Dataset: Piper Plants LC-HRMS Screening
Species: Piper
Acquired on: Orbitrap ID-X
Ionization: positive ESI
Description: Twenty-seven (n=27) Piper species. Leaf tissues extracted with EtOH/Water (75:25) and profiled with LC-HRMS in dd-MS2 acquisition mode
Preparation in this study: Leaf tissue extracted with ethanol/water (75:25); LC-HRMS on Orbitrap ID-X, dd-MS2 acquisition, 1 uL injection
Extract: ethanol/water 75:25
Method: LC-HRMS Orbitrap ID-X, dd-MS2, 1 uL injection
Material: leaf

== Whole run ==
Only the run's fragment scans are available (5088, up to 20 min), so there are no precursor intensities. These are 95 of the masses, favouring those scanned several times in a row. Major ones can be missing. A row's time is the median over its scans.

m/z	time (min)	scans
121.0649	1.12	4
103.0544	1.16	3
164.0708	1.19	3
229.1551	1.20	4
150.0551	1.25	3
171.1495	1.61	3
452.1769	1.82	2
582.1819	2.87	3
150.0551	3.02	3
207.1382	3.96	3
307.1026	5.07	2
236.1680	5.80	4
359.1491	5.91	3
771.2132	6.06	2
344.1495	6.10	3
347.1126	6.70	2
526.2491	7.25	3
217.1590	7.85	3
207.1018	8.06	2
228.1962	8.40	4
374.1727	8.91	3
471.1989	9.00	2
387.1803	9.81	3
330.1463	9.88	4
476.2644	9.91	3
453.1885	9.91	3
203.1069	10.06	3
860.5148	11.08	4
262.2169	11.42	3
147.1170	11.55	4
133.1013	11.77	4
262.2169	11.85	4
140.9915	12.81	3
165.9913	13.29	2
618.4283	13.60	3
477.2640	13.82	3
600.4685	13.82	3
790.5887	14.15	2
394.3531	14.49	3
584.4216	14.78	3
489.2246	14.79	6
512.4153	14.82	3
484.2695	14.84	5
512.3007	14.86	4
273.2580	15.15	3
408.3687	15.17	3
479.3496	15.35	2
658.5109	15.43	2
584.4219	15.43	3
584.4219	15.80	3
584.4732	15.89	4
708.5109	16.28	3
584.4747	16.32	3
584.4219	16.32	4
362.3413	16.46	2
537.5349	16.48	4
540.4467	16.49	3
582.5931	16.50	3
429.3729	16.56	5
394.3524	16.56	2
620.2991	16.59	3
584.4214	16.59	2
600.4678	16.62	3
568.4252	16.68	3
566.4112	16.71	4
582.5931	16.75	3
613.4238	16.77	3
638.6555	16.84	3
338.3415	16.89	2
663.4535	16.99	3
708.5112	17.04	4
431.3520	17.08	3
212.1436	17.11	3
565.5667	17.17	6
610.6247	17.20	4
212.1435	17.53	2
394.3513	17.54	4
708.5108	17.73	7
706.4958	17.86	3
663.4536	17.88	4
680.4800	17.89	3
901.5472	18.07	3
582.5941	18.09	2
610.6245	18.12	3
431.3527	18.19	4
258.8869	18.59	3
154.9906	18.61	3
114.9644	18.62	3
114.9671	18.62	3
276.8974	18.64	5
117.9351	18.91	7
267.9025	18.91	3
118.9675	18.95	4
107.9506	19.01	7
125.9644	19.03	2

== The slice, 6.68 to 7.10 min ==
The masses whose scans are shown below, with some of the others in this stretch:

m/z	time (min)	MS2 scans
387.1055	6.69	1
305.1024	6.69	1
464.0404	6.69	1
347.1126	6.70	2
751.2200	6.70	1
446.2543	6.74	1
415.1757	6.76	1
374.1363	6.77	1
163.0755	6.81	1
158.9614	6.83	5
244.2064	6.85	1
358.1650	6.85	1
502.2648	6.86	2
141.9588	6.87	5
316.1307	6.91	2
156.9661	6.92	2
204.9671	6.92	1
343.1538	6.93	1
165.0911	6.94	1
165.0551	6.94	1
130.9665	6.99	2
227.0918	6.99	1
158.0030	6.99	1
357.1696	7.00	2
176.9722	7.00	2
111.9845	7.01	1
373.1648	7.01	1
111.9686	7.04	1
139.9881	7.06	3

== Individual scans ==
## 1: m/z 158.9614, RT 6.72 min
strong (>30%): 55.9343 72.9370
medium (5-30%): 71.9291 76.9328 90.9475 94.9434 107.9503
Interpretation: Likely salt cluster ion. (p = 0.80)

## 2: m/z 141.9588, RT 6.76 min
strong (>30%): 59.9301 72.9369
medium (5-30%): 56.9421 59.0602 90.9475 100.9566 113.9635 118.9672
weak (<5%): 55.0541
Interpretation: Likely inorganic or metal-containing ion. (p = 0.80)

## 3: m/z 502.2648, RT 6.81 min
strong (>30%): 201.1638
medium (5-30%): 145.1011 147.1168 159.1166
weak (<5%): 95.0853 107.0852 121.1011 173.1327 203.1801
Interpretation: Likely formula C24H36O10 ([M+NH4]+, ion C24H40NO10+). (p = 0.83)

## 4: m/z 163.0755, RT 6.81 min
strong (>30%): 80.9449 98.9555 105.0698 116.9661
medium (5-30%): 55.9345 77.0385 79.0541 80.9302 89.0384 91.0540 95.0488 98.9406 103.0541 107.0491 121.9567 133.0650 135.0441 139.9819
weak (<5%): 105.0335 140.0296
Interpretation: Neutral losses: C2H4O2 to 103.0541. Ion formula C10H11O2+; adduct and structure open. Much of the strong signal is not assigned to this ion.

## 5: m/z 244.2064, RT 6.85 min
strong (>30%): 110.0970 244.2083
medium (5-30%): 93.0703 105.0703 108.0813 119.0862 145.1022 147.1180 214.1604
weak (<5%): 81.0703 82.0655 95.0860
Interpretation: Ion formula C17H26N+; adduct and structure open. (p = 0.97)

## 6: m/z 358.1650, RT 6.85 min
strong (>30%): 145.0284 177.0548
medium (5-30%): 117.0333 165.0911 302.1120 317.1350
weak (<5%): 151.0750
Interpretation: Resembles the [M+H]+ spectrum of n-feruloyl-3-methoxytyramine (COc1cc(C=CC(O)=NCCc2ccc(O)c(OC)c2)ccc1O, m/z 344.1492); the precursor differs by +CH2. Ion C20H24NO5+, neutral C20H23NO5. Most simply one more CH2 (methylated form or homolog), position undetermined. Treat the relationship as a lead only.

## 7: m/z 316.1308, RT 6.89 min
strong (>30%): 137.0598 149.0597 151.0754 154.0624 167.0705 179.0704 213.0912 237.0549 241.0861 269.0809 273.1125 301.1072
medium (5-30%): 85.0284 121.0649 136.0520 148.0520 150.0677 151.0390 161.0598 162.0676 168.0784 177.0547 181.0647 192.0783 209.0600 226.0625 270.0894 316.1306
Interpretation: Likely calcium adduct ion: CaC12H24N2O5+. (p = 0.59)

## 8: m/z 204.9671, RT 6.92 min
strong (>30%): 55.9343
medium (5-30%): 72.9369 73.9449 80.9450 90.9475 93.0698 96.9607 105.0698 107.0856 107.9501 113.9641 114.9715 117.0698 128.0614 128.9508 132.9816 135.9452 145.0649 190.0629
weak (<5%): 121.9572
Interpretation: Likely inorganic or metal-containing ion. (p = 0.80)

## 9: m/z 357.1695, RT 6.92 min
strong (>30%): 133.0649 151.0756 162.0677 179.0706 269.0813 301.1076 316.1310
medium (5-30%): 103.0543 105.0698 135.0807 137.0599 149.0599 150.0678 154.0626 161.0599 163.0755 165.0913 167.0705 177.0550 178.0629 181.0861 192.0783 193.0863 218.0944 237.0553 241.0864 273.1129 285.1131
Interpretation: Ion formula C21H25O5+; adduct and structure open. (p = 1.00)

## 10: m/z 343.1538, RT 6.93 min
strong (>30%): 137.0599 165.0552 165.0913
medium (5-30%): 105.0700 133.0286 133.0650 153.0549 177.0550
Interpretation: Ion formula C20H23O5+; adduct and structure open. (p = 0.99)

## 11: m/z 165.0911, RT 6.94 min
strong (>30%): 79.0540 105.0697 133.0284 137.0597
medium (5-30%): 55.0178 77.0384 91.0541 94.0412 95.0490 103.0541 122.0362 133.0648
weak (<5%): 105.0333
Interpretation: Ion formula C10H13O2+; adduct and structure open. (p = 1.00) Likely class: Phenols.

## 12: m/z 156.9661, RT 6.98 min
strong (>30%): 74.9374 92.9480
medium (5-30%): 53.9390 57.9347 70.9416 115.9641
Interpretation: Likely inorganic or metal-containing ion. (p = 0.80)

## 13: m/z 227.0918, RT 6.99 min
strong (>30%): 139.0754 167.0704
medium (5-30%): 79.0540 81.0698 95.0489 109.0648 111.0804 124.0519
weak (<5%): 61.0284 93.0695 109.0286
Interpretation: Likely formula C11H14O5 ([M+H]+, ion C11H15O5+). (p = 0.82).
Ranked candidates for C11H14O5 [M+H]+:
- Papyracillic acid A, C=C1C(C)C(C)(O)OC12OC(=O)C=C2OC: 0.06
- Chlamydosporol, COc1cc(=O)oc2c1COC(C)(O)C2C: 0.06
- COc1c2c(oc(=O)c1C)CC(CO)OC2 (in silico): 0.03
- other: 0.85

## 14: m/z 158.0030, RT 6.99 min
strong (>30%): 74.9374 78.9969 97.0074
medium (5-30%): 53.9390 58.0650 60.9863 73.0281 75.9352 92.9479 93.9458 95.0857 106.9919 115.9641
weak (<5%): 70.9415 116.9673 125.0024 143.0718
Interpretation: No confident formula. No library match.

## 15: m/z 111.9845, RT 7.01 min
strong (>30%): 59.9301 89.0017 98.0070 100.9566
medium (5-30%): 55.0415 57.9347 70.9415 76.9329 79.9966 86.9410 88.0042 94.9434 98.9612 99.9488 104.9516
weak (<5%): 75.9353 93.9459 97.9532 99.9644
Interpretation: Likely inorganic or metal-containing ion. (p = 0.80)

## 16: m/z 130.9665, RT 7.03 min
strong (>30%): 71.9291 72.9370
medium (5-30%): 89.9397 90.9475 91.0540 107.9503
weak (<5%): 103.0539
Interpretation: Likely inorganic or metal-containing ion. (p = 0.80)

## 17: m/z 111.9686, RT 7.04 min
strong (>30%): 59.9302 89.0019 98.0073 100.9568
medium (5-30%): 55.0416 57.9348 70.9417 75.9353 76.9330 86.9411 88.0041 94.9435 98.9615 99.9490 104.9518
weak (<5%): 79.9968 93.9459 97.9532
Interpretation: Likely inorganic or metal-containing ion. (p = 0.80)

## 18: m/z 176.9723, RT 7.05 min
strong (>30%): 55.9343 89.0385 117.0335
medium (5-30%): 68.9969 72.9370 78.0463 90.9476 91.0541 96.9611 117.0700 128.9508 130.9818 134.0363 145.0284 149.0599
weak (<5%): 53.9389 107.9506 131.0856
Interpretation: Likely inorganic or metal-containing ion. (p = 0.80)

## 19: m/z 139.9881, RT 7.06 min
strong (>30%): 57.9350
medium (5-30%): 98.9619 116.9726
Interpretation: Likely inorganic or metal-containing ion. (p = 0.80)

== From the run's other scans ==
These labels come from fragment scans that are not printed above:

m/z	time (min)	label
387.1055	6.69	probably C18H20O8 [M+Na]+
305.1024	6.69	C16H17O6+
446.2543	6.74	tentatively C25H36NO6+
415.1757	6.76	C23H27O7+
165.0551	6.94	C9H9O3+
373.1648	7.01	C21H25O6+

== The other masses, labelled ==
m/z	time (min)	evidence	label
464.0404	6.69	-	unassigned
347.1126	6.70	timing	probably [M+H-H2O]+ of the molecule that gives 387.1055 (C18H20O8)
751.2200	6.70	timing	probably [2M+Na]+ of the molecule that gives 387.1055 (C18H20O8)
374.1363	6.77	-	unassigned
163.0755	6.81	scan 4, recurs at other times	probably C10H11O2+ (the spectrum may be mixed) (perhaps background, or a peak's tail)
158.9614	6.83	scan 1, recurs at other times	probably a salt cluster ion (perhaps background, or a peak's tail)
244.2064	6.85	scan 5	C17H26N+
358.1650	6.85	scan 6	probably C20H23NO5 [M+H]+
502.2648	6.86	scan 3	probably C24H36O10 [M+NH4]+
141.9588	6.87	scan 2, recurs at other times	probably an inorganic or metal-containing ion (perhaps background, or a peak's tail)
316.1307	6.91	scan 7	probably a calcium adduct ion
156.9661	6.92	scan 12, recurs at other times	probably an inorganic or metal-containing ion (perhaps background, or a peak's tail)
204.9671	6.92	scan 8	probably an inorganic or metal-containing ion
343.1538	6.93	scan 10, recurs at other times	C20H23O5+ (perhaps background, or a peak's tail)
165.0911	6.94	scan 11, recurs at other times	C10H13O2+ (perhaps background, or a peak's tail)
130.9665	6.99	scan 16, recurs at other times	probably an inorganic or metal-containing ion (perhaps background, or a peak's tail)
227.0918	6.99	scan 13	probably C11H14O5 [M+H]+
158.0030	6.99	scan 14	unassigned
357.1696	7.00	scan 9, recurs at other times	C21H25O5+ (perhaps background, or a peak's tail)
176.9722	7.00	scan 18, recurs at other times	probably an inorganic or metal-containing ion (perhaps background, or a peak's tail)
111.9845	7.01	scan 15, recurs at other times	probably an inorganic or metal-containing ion (perhaps background, or a peak's tail)
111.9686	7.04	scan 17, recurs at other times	probably an inorganic or metal-containing ion (perhaps background, or a peak's tail)
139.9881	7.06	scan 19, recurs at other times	probably an inorganic or metal-containing ion (perhaps background, or a peak's tail)

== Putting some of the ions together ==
- At 6.69 min, 3 masses probably come from one molecule, C18H20O8: 387.1055 [M+Na]+, 347.1126 [M+H-H2O]+ and 751.2200 [2M+Na]+.